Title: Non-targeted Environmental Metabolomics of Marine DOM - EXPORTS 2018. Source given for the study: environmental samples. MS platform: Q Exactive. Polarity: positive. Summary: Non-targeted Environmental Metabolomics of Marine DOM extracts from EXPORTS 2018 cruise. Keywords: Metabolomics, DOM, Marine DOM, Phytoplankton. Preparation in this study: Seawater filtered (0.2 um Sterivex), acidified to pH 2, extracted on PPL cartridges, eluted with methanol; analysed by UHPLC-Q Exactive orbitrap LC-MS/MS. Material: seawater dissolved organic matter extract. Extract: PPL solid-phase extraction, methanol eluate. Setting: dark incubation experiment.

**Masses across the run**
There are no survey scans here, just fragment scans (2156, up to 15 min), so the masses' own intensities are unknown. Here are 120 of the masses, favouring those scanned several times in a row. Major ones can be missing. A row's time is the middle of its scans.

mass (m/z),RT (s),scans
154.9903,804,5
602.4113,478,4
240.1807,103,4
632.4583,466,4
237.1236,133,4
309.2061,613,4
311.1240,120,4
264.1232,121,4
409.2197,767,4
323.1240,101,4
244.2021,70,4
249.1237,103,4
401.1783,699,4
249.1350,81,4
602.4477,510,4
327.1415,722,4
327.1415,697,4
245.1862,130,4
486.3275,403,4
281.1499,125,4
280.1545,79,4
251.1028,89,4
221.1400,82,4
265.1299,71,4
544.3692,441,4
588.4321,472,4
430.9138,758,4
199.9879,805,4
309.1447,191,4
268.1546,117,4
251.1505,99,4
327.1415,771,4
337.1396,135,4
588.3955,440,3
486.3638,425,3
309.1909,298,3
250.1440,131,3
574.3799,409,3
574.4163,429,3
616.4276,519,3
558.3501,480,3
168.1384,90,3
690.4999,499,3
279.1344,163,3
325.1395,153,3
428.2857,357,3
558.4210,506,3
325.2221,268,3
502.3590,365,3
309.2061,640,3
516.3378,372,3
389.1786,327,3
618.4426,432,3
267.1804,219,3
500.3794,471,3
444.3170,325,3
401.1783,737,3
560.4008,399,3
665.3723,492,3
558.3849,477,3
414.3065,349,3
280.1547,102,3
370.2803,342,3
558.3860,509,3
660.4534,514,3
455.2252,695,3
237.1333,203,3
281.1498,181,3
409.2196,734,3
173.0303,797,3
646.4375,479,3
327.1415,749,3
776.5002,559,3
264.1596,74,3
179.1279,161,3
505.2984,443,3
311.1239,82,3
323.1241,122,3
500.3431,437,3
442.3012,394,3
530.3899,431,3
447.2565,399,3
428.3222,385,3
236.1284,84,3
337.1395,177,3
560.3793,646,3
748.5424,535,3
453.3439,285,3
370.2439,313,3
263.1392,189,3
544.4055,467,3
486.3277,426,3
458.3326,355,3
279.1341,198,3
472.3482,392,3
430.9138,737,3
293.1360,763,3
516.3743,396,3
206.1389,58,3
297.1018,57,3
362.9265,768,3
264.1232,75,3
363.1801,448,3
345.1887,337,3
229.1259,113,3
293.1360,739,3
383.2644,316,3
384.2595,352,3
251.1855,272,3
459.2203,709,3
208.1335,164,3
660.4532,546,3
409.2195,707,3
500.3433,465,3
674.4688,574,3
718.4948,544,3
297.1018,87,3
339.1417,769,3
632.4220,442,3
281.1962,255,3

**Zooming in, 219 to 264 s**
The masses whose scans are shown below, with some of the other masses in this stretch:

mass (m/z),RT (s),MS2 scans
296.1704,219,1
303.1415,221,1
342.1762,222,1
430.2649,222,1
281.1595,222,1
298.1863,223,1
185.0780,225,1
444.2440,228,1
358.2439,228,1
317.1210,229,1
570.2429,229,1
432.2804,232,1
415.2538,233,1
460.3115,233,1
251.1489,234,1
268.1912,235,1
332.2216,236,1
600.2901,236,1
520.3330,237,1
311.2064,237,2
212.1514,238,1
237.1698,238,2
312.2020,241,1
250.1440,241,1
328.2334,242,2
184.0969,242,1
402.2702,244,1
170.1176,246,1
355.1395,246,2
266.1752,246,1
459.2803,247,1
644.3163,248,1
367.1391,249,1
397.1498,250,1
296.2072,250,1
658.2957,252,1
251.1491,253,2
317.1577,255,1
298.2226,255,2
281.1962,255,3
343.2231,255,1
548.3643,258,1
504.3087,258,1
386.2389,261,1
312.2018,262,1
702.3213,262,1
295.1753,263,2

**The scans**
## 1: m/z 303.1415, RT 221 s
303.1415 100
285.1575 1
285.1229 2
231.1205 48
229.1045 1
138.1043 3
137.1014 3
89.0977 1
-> Likely formula C12H24O7 ([M+Na]+, ion C12H24NaO7+). Another ion of the same compound would help confirm this. (p = 0.93).
Peak assignments: 303.1415 precursor; 231.1205 C9H20NaO5+

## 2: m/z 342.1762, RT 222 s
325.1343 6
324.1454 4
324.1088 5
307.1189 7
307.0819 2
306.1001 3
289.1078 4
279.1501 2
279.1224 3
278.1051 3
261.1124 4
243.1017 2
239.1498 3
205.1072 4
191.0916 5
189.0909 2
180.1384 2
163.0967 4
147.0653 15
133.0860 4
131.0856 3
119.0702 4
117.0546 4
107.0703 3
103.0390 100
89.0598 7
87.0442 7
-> Tentatively COC(=O)COCCOCCOCCOCCOCC(=O)O or a related isomer (C13H24O9, [M+NH4]+). (p = 0.50). Class: Carboxylic acids and derivatives.
Candidates for C13H24O9 [M+NH4]+, with the chance of each: COC(=O)COCCOCCOCCOCCOCC(=O)O: 0.27; not listed: 0.73
Peak assignments: 191.0916 C8H15O5+; 147.0653 C6H11O4+; 103.0390 C4H7O3+; 89.0598 C4H9O2+; 87.0442 C4H7O2+

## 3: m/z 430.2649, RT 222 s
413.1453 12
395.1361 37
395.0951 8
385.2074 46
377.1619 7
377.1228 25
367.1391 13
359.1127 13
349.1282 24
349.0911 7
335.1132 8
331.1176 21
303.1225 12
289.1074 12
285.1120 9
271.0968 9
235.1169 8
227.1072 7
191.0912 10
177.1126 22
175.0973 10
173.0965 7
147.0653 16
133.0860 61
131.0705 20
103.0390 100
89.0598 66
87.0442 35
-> Likely formula C18H36O10 ([M+NH4]+, ion C18H40NO10+). (p = 0.94).
Peak assignments: 385.2074 C16H33O10+; 235.1169 C10H19O6+; 227.1072 C15H15O2+; 191.0912 C8H15O5+; 177.1126 C8H17O4+; 175.0973 C8H15O4+; 173.0965 C12H13O+; 147.0653 C6H11O4+; 133.0860 C6H13O3+; 131.0705 C6H11O3+; 103.0390 C4H7O3+; 89.0598 C4H9O2+; 87.0442 C4H7O2+

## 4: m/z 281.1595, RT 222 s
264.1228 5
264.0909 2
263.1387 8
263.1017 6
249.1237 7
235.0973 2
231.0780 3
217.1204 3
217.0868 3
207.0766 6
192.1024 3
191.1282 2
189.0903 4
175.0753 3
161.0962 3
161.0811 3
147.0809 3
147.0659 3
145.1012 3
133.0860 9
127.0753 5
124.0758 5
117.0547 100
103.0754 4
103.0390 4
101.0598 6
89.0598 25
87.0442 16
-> Elutes with scan 1, and together they fit one molecule, C12H24O7, as [M+Na]+ there and [M+H]+ here. So this ion is probably C12H25O7+.
Candidates for C12H24O7 [M+H]+, with the chance of each: COCCOCCOCCOCCOCC(=O)OC: 0.11; COCCOCCOCCOCCOC(=O)COC: 0.06; not listed: 0.83
Peak assignments: 133.0860 C6H13O3+; 127.0753 C7H11O2+; 117.0547 C5H9O3+; 103.0754 C5H11O2+; 101.0598 C5H9O2+; 89.0598 C4H9O2+; 87.0442 C4H7O2+

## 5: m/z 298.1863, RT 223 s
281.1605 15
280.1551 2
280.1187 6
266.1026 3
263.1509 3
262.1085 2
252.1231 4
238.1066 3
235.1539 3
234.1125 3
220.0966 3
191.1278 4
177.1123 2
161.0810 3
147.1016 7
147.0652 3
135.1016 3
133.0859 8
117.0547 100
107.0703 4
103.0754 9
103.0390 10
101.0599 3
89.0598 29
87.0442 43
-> Appears at about the same time as scan 1, and the two masses fit one molecule, C12H24O7, as [M+Na]+ there and [M+NH4]+ here. So this ion is probably C12H28NO7+.
Peak assignments: 281.1605 C12H25O7+; 147.1016 C7H15O3+; 133.0859 C6H13O3+; 117.0547 C5H9O3+; 103.0754 C5H11O2+; 103.0390 C4H7O3+; 89.0598 C4H9O2+; 87.0442 C4H7O2+

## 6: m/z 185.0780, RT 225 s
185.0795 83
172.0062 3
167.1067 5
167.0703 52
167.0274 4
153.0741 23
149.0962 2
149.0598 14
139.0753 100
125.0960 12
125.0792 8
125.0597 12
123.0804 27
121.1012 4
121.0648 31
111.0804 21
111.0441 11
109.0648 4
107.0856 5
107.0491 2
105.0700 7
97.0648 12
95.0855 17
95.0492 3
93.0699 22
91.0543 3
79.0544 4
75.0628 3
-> Fragments with one fitting formula: 111.0441 C6H7O2+. Formula: undetermined. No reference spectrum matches.

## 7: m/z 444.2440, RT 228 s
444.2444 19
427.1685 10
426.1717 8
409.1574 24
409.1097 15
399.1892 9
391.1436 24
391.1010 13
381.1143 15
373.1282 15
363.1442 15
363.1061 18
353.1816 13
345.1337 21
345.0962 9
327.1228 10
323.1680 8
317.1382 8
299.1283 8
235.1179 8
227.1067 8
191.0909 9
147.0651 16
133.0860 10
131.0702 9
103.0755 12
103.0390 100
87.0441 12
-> Likely formula C18H34O11 ([M+NH4]+, ion C18H38NO11+).

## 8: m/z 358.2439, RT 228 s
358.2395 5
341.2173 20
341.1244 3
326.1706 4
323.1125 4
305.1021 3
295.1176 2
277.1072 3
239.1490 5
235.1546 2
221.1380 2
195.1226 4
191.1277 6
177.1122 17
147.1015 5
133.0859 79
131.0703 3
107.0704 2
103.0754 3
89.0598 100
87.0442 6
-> Likely formula C15H32O8 ([M+NH4]+, ion C15H36NO8+). (p = 0.99). Class: Organooxygen compounds.
Peak assignments: 358.2395 precursor; 341.2173 C15H33O8+; 239.1490 C10H23O6+; 195.1226 C8H19O5+; 191.1277 C9H19O4+; 177.1122 C8H17O4+; 147.1015 C7H15O3+; 133.0859 C6H13O3+; 89.0598 C4H9O2+; 87.0442 C4H7O2+

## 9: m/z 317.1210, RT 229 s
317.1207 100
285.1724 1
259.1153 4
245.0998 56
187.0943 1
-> Likely formula C12H22O8 ([M+Na]+, ion C12H22NaO8+). (p = 0.95). Class: Carboxylic acids and derivatives.
Candidates for C12H22O8 [M+Na]+, with the chance of each: O=C(O)CCOCCOCCOCCOCCC(=O)O: 0.35; not listed: 0.65
Peak assignments: 317.1207 precursor; 259.1153 C10H20NaO6+; 245.0998 C9H18NaO6+

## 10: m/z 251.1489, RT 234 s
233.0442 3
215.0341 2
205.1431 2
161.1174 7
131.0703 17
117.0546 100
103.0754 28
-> The ion is C11H23O6+. (p = 0.99).
Peak assignments: 161.1174 C8H17O3+; 131.0703 C6H11O3+; 117.0546 C5H9O3+; 103.0754 C5H11O2+

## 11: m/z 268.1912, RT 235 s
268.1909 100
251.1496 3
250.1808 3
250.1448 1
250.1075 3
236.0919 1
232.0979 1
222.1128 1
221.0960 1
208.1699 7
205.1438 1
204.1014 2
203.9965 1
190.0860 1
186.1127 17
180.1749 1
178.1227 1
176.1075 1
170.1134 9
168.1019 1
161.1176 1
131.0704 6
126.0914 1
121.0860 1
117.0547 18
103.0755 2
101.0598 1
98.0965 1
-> Best ion formula, uncertain: C15H26NO3+. (p = 0.84).
Peak assignments: 268.1909 precursor; 250.1808 C15H24NO2+; 208.1699 C13H22NO+; 186.1127 C9H16NO3+; 180.1749 C12H22N+; 168.1019 C9H14NO2+; 161.1176 C8H17O3+; 131.0704 C6H11O3+; 126.0914 C7H12NO+; 121.0860 C5H13O3+; 117.0547 C5H9O3+; 103.0755 C5H11O2+; 101.0598 C5H9O2+

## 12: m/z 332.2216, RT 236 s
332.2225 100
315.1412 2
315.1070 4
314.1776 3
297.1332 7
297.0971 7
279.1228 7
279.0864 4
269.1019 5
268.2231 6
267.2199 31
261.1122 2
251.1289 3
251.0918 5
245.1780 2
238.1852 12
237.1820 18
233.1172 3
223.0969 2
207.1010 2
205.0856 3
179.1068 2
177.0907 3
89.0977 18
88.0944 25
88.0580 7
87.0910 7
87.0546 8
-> Best ion formula, uncertain: C20H30NO3+.

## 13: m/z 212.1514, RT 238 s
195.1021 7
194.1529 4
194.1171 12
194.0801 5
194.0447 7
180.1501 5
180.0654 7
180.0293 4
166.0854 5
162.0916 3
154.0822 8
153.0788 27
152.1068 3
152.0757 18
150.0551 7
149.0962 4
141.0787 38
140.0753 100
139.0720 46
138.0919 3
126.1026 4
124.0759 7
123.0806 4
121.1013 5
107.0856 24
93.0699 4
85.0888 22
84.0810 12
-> Neutral losses: C3H9N to 153.0788. Formula: undetermined. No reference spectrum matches.

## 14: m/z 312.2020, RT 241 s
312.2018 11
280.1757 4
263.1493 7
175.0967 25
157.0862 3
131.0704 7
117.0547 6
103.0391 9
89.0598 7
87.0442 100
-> Likely formula C13H26O7 ([M+NH4]+, ion C13H30NO7+). (p = 0.97). Class: Organooxygen compounds.
Candidates for C13H26O7 [M+NH4]+, with the chance of each: COCCOCCOCCOCCOCCOC(C)=O: 0.18; 2-methoxy-1,4,7,10,13,16-hexaoxacyclooctadecane, COC1COCCOCCOCCOCCOCCO1: 0.07; COCCOCCOCCOCCOCCOCC=O: 0.03; not listed: 0.72
Peak assignments: 312.2018 precursor; 280.1757 C12H26NO6+; 263.1493 C12H23O6+; 131.0704 C6H11O3+; 117.0547 C5H9O3+; 103.0391 C4H7O3+; 89.0598 C4H9O2+; 87.0442 C4H7O2+

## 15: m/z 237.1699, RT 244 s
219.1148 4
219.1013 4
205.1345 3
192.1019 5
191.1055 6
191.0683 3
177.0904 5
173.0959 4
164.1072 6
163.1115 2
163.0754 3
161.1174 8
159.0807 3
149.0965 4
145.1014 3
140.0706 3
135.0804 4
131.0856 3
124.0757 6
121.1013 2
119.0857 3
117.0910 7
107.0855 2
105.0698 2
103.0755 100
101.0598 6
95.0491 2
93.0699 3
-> Likely formula C11H24O5 ([M+H]+, ion C11H25O5+). (p = 0.99). Class: Organooxygen compounds.
Peak assignments: 161.1174 C8H17O3+; 149.0965 C10H13O+; 117.0910 C6H13O2+; 103.0755 C5H11O2+; 101.0598 C5H9O2+

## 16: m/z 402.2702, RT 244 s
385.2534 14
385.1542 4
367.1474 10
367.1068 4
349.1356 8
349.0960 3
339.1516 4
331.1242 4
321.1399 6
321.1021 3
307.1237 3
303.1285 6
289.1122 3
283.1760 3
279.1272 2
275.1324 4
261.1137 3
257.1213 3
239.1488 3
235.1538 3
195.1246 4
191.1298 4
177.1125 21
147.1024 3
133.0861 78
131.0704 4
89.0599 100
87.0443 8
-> Likely formula C17H36O9 ([M+NH4]+, ion C17H40NO9+). (p = 0.98). Class: Organooxygen compounds.
Peak assignments: 177.1125 C8H17O4+; 133.0861 C6H13O3+; 89.0599 C4H9O2+; 87.0443 C4H7O2+

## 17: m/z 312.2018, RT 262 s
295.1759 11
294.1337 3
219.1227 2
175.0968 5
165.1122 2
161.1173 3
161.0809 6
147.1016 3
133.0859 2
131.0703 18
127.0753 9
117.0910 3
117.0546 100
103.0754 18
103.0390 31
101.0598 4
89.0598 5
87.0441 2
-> Likely formula C13H26O7 ([M+NH4]+, ion C13H30NO7+). (p = 0.96). Class: Carboxylic acids and derivatives.
Candidates for C13H26O7 [M+NH4]+, with the chance of each: CCOCCOCCOCCOCCOCC(=O)OC: 0.23; CCOC(=O)COCCOCCOCCOCCOC: 0.06; not listed: 0.71
Peak assignments: 295.1759 C13H27O7+; 161.0809 C7H13O4+; 131.0703 C6H11O3+; 127.0753 C7H11O2+; 117.0546 C5H9O3+; 103.0754 C5H11O2+; 103.0390 C4H7O3+; 89.0598 C4H9O2+

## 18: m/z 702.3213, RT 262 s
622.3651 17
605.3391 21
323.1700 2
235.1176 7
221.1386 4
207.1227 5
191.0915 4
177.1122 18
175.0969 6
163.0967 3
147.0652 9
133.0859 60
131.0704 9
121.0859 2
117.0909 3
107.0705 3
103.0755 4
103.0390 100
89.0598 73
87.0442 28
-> Neutral losses: SO3 to 622.3651. Fragments with one fitting formula: 147.0652 C6H11O4+, 133.0859 C6H13O3+, 131.0704 C6H11O3+, 103.0390 C4H7O3+, 89.0598 C4H9O2+, 87.0442 C4H7O2+. Often a marker: 133.0859 (polyethylene glycol unit), 89.0598 (polyethylene glycol unit); isomers are possible. Formula: undetermined. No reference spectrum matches.

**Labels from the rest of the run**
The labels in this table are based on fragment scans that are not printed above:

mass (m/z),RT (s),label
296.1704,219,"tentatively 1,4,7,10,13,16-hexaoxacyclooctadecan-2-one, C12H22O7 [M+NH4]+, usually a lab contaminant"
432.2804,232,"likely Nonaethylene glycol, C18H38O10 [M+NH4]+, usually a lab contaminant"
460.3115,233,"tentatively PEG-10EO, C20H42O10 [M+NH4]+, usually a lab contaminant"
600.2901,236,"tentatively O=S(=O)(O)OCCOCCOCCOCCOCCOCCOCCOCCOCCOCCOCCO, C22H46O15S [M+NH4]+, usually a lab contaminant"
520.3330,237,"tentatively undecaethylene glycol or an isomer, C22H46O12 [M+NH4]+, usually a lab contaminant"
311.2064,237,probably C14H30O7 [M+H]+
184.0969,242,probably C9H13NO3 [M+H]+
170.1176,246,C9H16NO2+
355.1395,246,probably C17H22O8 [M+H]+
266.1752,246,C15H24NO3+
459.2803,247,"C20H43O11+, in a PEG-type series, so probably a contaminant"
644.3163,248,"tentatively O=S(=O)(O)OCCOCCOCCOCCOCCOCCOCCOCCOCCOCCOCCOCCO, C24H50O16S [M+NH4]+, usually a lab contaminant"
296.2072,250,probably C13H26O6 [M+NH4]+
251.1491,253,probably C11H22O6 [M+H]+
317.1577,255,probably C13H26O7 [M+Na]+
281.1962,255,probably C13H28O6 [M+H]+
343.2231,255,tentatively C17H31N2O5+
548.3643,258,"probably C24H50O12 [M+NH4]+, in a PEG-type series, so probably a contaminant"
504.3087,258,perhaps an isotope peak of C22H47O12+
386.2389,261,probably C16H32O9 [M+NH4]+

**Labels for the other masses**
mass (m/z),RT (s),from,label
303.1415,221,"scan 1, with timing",probably [M+Na]+ of the molecule that gives 281.1595 (C12H24O7)
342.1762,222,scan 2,"tentatively COC(=O)COCCOCCOCCOCCOCC(=O)O or an isomer, C13H24O9 [M+NH4]+, usually a lab contaminant"
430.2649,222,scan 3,probably C18H36O10 [M+NH4]+
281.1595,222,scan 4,probably C12H24O7 [M+H]+
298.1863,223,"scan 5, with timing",probably [M+NH4]+ of the molecule that gives 281.1595 (C12H24O7)
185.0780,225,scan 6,unlabelled
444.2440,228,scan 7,probably C18H34O11 [M+NH4]+
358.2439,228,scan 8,probably C15H32O8 [M+NH4]+
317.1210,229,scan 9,probably C12H22O8 [M+Na]+
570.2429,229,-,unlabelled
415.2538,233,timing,"probably [M+H]+ of the molecule that gives 432.2804 (likely Nonaethylene glycol), usually a lab contaminant"
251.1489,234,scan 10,C11H23O6+
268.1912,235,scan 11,tentatively C15H26NO3+
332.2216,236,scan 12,tentatively C20H30NO3+
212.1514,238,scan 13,unlabelled
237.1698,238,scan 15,probably C11H24O5 [M+H]+
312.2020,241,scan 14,probably C13H26O7 [M+NH4]+
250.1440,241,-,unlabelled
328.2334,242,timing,probably [M+NH4]+ of the molecule that gives 311.2064 (C14H30O7)
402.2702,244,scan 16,probably C17H36O9 [M+NH4]+
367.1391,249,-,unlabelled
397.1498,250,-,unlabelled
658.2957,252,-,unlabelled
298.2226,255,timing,probably [M+NH4]+ of the molecule that gives 281.1962 (C13H28O6)
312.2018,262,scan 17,probably C13H26O7 [M+NH4]+
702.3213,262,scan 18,unlabelled
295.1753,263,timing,probably [M+H]+ of the molecule that gives 312.2018 (C13H26O7)

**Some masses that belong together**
- At 222 s, 3 masses probably come from one molecule, C12H24O7: 281.1595 [M+H]+, 303.1415 [M+Na]+ and 298.1863 [M+NH4]+.
- At 232 s, 2 masses probably come from one molecule, likely Nonaethylene glycol (C18H38O10), usually a lab contaminant: 432.2804 [M+NH4]+ and 415.2538 [M+H]+.
- At 237 s, 2 masses probably come from one molecule, C14H30O7: 311.2064 [M+H]+ and 328.2334 [M+NH4]+.
- At 255 s, 2 masses probably come from one molecule, C13H28O6: 281.1962 [M+H]+ and 298.2226 [M+NH4]+.
- At 262 s, 2 masses probably come from one molecule, C13H26O7: 312.2018 [M+NH4]+ and 295.1753 [M+H]+.